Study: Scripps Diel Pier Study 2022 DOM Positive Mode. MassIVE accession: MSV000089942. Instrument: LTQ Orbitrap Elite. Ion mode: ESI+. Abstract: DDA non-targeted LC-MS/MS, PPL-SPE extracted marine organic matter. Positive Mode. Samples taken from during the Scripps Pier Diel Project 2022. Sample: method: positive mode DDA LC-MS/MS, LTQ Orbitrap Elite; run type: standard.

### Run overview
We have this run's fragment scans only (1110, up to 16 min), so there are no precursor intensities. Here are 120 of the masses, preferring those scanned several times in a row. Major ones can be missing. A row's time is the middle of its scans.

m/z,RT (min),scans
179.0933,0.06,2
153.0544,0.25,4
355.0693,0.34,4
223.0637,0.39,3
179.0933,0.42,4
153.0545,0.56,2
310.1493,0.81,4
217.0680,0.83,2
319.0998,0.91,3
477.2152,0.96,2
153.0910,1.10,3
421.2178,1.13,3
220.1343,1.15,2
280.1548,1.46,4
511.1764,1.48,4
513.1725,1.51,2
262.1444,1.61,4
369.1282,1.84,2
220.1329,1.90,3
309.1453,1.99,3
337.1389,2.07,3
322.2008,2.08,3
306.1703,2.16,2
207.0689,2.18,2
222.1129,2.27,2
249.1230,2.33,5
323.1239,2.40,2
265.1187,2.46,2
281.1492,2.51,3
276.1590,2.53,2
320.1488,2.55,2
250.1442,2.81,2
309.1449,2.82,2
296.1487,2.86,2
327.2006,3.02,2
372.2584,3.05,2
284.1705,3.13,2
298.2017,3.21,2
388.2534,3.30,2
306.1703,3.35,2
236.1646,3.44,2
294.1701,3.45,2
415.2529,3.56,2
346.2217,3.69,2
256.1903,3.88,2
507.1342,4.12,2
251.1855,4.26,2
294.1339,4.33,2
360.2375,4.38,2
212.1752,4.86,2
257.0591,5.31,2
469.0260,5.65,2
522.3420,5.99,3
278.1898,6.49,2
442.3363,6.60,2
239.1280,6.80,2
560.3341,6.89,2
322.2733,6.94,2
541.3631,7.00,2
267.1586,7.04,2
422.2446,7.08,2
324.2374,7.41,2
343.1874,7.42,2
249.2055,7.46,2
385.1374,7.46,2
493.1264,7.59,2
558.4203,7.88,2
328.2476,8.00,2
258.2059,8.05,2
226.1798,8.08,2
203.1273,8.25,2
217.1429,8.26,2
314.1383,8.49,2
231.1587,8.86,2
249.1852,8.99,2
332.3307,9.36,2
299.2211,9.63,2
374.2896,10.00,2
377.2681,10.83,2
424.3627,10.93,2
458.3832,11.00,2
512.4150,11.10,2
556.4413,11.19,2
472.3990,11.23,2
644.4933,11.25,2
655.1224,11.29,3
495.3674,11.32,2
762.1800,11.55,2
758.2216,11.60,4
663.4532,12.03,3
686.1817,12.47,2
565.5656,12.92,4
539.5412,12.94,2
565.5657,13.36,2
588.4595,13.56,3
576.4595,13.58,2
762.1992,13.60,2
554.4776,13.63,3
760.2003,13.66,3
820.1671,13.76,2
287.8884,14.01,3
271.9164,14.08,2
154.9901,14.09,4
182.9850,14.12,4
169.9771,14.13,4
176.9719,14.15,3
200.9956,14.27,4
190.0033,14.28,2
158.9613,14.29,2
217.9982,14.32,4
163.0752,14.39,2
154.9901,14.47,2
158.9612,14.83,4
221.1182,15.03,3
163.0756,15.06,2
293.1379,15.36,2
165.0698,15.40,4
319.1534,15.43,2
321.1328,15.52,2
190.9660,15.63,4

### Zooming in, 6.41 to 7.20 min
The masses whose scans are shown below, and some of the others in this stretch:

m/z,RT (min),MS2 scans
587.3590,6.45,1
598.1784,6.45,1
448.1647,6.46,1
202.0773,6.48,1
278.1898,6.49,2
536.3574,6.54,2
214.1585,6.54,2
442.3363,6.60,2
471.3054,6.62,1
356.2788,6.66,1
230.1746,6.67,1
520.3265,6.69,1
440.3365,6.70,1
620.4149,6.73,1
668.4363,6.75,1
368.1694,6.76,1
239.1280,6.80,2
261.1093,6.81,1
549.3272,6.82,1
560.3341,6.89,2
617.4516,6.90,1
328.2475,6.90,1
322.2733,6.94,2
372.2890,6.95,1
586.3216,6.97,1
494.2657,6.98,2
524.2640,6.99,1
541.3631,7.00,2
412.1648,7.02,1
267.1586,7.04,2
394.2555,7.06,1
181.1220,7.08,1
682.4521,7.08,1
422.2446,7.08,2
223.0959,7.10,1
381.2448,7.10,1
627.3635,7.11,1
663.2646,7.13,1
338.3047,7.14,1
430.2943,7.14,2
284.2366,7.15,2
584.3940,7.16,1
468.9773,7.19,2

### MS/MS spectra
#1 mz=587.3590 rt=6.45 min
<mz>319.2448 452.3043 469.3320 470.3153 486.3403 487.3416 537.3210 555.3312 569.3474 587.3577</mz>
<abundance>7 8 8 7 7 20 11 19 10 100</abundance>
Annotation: Precursor loses H2O to 569.3474, CH4O to 555.3312.

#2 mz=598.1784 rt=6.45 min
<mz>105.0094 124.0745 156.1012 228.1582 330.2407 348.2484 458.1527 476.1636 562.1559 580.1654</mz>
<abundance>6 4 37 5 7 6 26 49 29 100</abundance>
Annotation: Precursor loses H2O to 580.1654, 2 H2O to 562.1559. Low-mass fragments fit 156.1012 C8H14NO2+.

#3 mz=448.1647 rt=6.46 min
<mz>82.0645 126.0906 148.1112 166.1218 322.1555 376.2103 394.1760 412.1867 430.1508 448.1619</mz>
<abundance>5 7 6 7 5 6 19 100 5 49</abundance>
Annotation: Precursor loses HCl to 412.1867. Low-mass fragments fit 166.1218 C10H16NO+, 148.1112 C10H14N+, 126.0906 C7H12NO+, 82.0645 C5H8N+.

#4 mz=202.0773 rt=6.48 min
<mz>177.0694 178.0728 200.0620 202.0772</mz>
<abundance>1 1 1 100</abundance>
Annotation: Probably not a sample metabolite as such: calcium adduct ion, CaC10H14N2+. (p = 0.77)

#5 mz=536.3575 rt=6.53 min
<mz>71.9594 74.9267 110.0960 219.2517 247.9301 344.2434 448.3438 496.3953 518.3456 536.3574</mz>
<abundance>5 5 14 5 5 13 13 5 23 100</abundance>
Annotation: Precursor loses H2O to 518.3456. Low-mass fragments fit 110.0960 C7H12N+.

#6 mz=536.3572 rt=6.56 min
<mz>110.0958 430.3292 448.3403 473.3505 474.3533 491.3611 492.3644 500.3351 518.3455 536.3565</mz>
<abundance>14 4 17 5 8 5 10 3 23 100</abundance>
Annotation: Formula only (level 4): C30H49NO7, [M+H]+.
Assigned peaks: 536.3565 C30H50NO7+ (precursor); 518.3455 C30H48NO6+; 500.3351 C30H46NO5+; 492.3644 C29H50NO5+; 448.3403 C27H46NO4+; 430.3292 C27H44NO3+; 110.0958 C7H12N+

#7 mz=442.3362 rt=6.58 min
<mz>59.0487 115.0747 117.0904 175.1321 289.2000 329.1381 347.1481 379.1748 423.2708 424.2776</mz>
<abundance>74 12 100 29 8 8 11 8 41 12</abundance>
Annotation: [M+NH4]+ of C21H44O8, probably PPG (7), CC(O)COC(C)COC(C)COC(C)COC(C)COC(C)COC(C)CO. (p = 0.83).
Assigned peaks: 175.1321 C9H19O3+; 117.0904 C6H13O2+; 115.0747 C6H11O2+; 59.0487 C3H7O+
Candidates for C21H44O8 [M+NH4]+, with the chance of each: PPG (7), CC(O)COC(C)COC(C)COC(C)COC(C)COC(C)COC(C)CO 83%; something else 17%

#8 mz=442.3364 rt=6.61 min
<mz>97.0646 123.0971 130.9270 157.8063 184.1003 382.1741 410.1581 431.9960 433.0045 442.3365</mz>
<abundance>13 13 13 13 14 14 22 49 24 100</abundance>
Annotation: The ion is C21H48NO8+. This scan alone may not settle the call.

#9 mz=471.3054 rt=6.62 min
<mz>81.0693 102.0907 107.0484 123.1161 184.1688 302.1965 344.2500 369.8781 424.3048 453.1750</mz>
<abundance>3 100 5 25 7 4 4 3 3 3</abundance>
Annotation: Ion C24H43N2O7+, likely [M+H]+ of C24H42N2O7; structure open. (p = 0.75).
Assigned peaks: 184.1688 C11H22NO+; 123.1161 C9H15+; 107.0484 C7H7O+; 102.0907 C5H12NO+

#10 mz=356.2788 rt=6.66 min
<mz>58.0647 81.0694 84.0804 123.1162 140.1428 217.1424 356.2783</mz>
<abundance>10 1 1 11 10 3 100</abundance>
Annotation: The ion is C20H38NO4+. (p = 1.00).
Assigned peaks: 356.2783 C20H38NO4+ (precursor); 217.1424 C11H21O4+; 140.1428 C9H18N+; 123.1162 C9H15+; 84.0804 C5H10N+; 81.0694 C6H9+; 58.0647 C3H8N+

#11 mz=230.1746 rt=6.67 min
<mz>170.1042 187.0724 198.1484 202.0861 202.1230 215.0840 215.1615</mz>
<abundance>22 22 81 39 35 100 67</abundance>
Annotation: The ion is C12H24NO3+. This scan alone may not settle the call.

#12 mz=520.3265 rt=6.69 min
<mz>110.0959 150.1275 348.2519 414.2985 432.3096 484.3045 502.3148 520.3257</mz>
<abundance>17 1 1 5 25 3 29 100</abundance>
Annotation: The ion is C29H46NO7+. (p = 0.99).
Assigned peaks: 520.3257 C29H46NO7+ (precursor); 502.3148 C29H44NO6+; 484.3045 C29H42NO5+; 432.3096 C26H42NO4+; 414.2985 C26H40NO3+; 348.2519 C21H34NO3+; 110.0959 C7H12N+

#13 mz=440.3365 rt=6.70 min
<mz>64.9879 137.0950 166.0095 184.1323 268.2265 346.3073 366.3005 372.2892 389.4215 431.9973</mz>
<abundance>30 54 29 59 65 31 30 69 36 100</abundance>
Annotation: The ion is C25H46NO5+. This scan alone may not settle the call.

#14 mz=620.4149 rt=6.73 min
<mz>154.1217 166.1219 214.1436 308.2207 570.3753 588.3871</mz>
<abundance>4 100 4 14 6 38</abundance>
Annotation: Tentative formulas, best first: C35H58NO8+ 0.86. Under C35H58NO8+: fragment formulas: 588.3871 C34H54NO7+, 570.3753 C34H52NO6+, 308.2207 C18H30NO3+, 166.1219 C10H16NO+. Precursor loses CH4O to 588.3871.

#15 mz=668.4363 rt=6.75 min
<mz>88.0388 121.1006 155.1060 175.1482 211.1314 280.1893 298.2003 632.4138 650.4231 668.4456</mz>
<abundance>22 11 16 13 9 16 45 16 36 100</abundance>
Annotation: Tentative formulas, best first: C33H64N3NaO7P+ 0.71. If right, neutral C33H64N3O7P, [M+Na]+. Under C33H64N3NaO7P+: assigned product ions: 650.4231 C33H62N3NaO6P+, 175.1482 C13H19+, 155.1060 C9H15O2+, 121.1006 C9H13+, 88.0388 C3H6NO2+. Precursor loses H2O to 650.4231, 2 H2O to 632.4138.

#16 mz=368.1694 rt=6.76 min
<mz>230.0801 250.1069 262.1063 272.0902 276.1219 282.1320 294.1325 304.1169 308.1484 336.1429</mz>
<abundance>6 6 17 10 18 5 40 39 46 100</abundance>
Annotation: Ion C18H26NO7+, likely [M+H]+ of C18H25NO7; structure open. (p = 0.80).
Assigned peaks: 336.1429 C17H22NO6+; 308.1484 C16H22NO5+; 304.1169 C16H18NO5+; 294.1325 C15H20NO5+; 282.1320 C14H20NO5+; 276.1219 C15H18NO4+; 272.0902 C15H14NO4+; 262.1063 C14H16NO4+; 250.1069 C13H16NO4+

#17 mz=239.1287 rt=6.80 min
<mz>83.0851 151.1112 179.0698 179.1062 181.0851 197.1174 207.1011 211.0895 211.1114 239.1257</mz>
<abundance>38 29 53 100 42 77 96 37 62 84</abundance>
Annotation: Ion C13H19O4+, likely [M+H]+ of C13H18O4; structure open. (p = 0.86).
Assigned peaks: 239.1257 C13H19O4+ (precursor); 207.1011 C12H15O3+; 181.0851 C10H13O3+; 179.1062 C11H15O2+; 179.0698 C10H11O3+; 151.1112 C10H15O+; 83.0851 C6H11+

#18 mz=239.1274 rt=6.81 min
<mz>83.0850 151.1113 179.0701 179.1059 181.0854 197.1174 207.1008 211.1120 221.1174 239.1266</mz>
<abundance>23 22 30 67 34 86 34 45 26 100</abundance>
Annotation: Ion C13H19O4+, likely [M+H]+ of C13H18O4; structure open. (p = 0.89).
Assigned peaks: 239.1266 C13H19O4+ (precursor); 207.1008 C12H15O3+; 181.0854 C10H13O3+; 179.1059 C11H15O2+; 179.0701 C10H11O3+; 151.1113 C10H15O+; 83.0850 C6H11+

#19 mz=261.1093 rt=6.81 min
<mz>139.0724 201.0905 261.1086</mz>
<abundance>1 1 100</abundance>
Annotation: Appears at about the same time as scan 17, and the two masses fit one molecule, C13H18O4, as [M+H]+ there and [M+Na]+ here. So this ion is probably C13H18NaO4+.
Assigned peaks: 261.1086 C13H18NaO4+ (precursor); 201.0905 C13H13O2+; 139.0724 C6H12NaO2+

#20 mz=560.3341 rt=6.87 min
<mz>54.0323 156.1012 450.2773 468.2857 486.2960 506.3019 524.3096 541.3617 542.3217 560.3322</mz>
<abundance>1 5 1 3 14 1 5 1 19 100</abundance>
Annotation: Tentative formulas, best first: C28H51NO8P+ 0.78; C33H47NNaO5+ 0.20. If right, neutral C28H50NO8P, [M+H]+. Under C28H51NO8P+: fragment formulas: 542.3217 C28H49NO7P+, 524.3096 C28H47NO6P+, 486.2960 C25H45NO6P+, 468.2857 C25H43NO5P+, 156.1012 C8H14NO2+. Precursor loses H2O to 542.3217, 2 H2O to 524.3096.

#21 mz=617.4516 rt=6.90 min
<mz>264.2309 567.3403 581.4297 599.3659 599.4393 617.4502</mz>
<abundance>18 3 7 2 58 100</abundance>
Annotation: Ion C36H61N2O6+, likely [M+H]+ of C36H60N2O6; structure open. (p = 0.73).
Assigned peaks: 617.4502 C36H61N2O6+ (precursor); 599.4393 C36H59N2O5+; 581.4297 C36H57N2O4+; 264.2309 C17H30NO+

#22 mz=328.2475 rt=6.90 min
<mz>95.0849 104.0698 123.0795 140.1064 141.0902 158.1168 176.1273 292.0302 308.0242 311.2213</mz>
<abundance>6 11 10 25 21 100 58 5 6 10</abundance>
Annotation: The ion is C18H34NO4+. (p = 1.00).
Assigned peaks: 311.2213 C18H31O4+; 176.1273 C8H18NO3+; 158.1168 C8H16NO2+; 141.0902 C8H13O2+; 140.1064 C8H14NO+; 123.0795 C8H11O+; 104.0698 C4H10NO2+; 95.0849 C7H11+

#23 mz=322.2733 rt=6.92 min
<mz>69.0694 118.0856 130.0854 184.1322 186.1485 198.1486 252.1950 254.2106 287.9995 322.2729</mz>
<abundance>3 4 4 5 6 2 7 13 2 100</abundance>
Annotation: Ion C20H36NO2+, likely [M+H]+ of C20H35NO2; structure open. (p = 0.85).
Assigned peaks: 322.2729 C20H36NO2+ (precursor); 254.2106 C15H28NO2+; 252.1950 C15H26NO2+; 198.1486 C11H20NO2+; 186.1485 C10H20NO2+; 184.1322 C10H18NO2+; 130.0854 C6H12NO2+; 118.0856 C5H12NO2+; 69.0694 C5H9+

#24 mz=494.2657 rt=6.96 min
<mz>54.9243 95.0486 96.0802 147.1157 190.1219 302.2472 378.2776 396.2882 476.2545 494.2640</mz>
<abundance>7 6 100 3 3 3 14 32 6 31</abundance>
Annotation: Precursor loses H3PO4 to 396.2882. Low-mass fragments fit 96.0802 C6H10N+, 95.0486 C6H7O+.

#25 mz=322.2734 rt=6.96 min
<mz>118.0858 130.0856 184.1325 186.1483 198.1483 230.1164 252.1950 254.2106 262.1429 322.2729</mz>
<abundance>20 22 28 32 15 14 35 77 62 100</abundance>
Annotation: The ion is C20H36NO2+. (p = 1.00).
Assigned peaks: 322.2729 C20H36NO2+ (precursor); 254.2106 C15H28NO2+; 252.1950 C15H26NO2+; 198.1483 C11H20NO2+; 186.1483 C10H20NO2+; 184.1325 C10H18NO2+; 130.0856 C6H12NO2+; 118.0858 C5H12NO2+

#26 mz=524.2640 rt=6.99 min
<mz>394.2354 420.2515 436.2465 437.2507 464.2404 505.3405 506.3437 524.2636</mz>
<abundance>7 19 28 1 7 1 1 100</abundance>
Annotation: Ion formula probably C30H38NO7+. (p = 0.69).
Assigned peaks: 524.2636 C30H38NO7+ (precursor); 464.2404 C28H34NO5+; 436.2465 C27H34NO4+; 420.2515 C27H34NO3+; 394.2354 C25H32NO3+

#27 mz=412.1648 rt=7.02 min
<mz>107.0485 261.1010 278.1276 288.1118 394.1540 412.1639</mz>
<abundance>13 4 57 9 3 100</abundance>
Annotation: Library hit: Coelenteramide; C25H21N3O3; [M+H]+; c1(-c2cnc(NC(=O)Cc3ccc(O)cc3)c(Cc3ccccc3)n2)ccc(O)cc1.
Assigned peaks: 412.1639 C25H22N3O3+ (precursor); 394.1540 C25H20N3O2+; 288.1118 C18H14N3O+; 278.1276 C17H16N3O+; 261.1010 C17H13N2O+; 107.0485 C7H7O+ hydroxybenzyl

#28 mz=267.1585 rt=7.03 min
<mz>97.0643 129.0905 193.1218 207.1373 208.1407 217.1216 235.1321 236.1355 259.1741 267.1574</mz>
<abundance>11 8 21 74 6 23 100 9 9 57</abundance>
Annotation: Ion C15H23O4+, likely [M+H]+ of C15H22O4; structure open. (p = 0.80).
Assigned peaks: 267.1574 C15H23O4+ (precursor); 235.1321 C14H19O3+; 217.1216 C14H17O2+; 207.1373 C13H19O2+; 193.1218 C12H17O2+; 129.0905 C7H13O2+; 97.0643 C6H9O+

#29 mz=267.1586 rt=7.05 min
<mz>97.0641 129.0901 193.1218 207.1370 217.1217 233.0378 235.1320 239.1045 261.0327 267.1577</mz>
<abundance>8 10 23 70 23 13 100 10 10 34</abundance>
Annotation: Ion C15H23O4+, likely [M+H]+ of C15H22O4; structure open. (p = 0.80).
Assigned peaks: 267.1577 C15H23O4+ (precursor); 235.1320 C14H19O3+; 217.1217 C14H17O2+; 207.1370 C13H19O2+; 193.1218 C12H17O2+; 129.0901 C7H13O2+; 97.0641 C6H9O+

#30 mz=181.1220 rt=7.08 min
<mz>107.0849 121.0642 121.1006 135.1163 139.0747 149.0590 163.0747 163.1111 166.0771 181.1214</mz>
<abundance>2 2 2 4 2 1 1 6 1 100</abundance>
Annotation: The ion is C11H17O2+. (p = 1.00).
Assigned peaks: 181.1214 C11H17O2+ (precursor); 163.1111 C11H15O+; 139.0747 C8H11O2+; 135.1163 C10H15+; 121.1006 C9H13+; 121.0642 C8H9O+; 107.0849 C8H11+
Candidates for C11H16O2 [M+H]+, with the chance of each: Dihydroactinidiolide, CC1(C)CCCC2(C)OC(=O)C=C12 44%; 4,4-dimethyl-2-(2-oxopropyl)cyclohex-2-en-1-one, CC(=O)CC1=CC(C)(C)CCC1=O 3%; something else 53%

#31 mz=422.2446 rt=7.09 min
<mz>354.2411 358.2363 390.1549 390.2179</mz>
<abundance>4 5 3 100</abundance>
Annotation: Tentative formulas, best first: C23H37NO4P+ 0.28. Precursor loses CH4O to 390.2179.

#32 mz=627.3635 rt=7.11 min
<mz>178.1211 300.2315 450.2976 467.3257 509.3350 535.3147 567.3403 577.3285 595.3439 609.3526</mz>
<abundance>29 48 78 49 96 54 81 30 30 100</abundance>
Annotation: Precursor loses H2O to 609.3526, C2H4O2 to 567.3403.

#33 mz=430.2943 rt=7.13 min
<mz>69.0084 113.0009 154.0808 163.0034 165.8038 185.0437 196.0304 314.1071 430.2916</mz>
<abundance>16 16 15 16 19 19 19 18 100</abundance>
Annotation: The ion is C26H40NO4+. This scan alone may not settle the call.

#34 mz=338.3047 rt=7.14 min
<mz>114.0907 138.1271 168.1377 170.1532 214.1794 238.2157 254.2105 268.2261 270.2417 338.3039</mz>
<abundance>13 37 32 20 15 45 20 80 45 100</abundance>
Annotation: The ion is C21H40NO2+. (p = 0.92).
Assigned peaks: 338.3039 C21H40NO2+ (precursor); 270.2417 C16H32NO2+; 268.2261 C16H30NO2+; 254.2105 C15H28NO2+; 238.2157 C15H28NO+; 214.1794 C12H24NO2+; 170.1532 C10H20NO+; 168.1377 C10H18NO+; 138.1271 C9H16N+; 114.0907 C6H12NO+

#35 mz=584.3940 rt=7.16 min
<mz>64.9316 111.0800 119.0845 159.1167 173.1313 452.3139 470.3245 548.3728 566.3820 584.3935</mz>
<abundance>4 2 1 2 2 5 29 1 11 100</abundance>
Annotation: Formula only (level 4): ion C35H54NO6+; adduct uncertain.
Assigned peaks: 584.3935 C35H54NO6+ (precursor); 566.3820 C35H52NO5+; 548.3728 C35H50NO4+; 470.3245 C29H44NO4+; 452.3139 C29H42NO3+; 173.1313 C13H17+; 159.1167 C12H15+; 119.0845 C9H11+; 111.0800 C7H11O+

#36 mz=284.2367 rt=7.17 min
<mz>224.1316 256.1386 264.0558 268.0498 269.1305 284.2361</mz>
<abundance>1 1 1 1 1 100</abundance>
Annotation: The ion is C20H30N+. This scan alone may not settle the call.

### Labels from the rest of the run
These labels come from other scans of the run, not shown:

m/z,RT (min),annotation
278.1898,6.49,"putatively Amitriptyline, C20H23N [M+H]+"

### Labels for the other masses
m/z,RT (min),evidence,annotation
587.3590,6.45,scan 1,unlabelled
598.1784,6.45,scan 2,unlabelled
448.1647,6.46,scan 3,unlabelled
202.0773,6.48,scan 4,probably a calcium adduct ion
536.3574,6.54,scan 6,probably C30H49NO7 [M+H]+
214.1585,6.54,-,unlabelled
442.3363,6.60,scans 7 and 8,"likely PPG (7), C21H44O8 [M+NH4]+, usually a lab contaminant"
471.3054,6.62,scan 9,probably C24H42N2O7 [M+H]+
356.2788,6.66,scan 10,C20H38NO4+
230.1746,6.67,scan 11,probably C12H24NO3+
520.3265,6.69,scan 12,C29H46NO7+
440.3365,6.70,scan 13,probably C25H46NO5+
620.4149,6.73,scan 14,unlabelled
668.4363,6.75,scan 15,unlabelled
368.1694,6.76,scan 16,probably C18H25NO7 [M+H]+
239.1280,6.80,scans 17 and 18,probably C13H18O4 [M+H]+
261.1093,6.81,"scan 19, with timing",probably [M+Na]+ of the molecule that gives 239.1280 (C13H18O4)
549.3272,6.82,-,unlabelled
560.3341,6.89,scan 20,unlabelled
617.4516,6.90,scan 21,probably C36H60N2O6 [M+H]+
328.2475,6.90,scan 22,C18H34NO4+
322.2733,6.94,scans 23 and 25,probably C20H35NO2 [M+H]+
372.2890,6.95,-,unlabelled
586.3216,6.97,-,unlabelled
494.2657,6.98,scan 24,unlabelled
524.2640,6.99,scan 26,tentatively C30H38NO7+
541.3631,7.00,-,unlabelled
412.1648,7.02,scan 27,"putatively Coelenteramide, C25H21N3O3 [M+H]+"
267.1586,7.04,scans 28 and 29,probably C15H22O4 [M+H]+
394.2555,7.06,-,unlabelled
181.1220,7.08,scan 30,C11H17O2+
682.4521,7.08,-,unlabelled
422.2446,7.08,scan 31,unlabelled
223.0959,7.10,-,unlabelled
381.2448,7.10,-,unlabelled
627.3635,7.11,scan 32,unlabelled
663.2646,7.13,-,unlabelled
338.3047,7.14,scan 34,C21H40NO2+
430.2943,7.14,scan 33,probably C26H40NO4+
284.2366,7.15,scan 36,probably C20H30N+
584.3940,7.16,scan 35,C35H54NO6+
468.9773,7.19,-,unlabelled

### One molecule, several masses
- At 6.80 min, 2 masses probably come from one molecule, C13H18O4: 239.1280 [M+H]+ and 261.1093 [M+Na]+.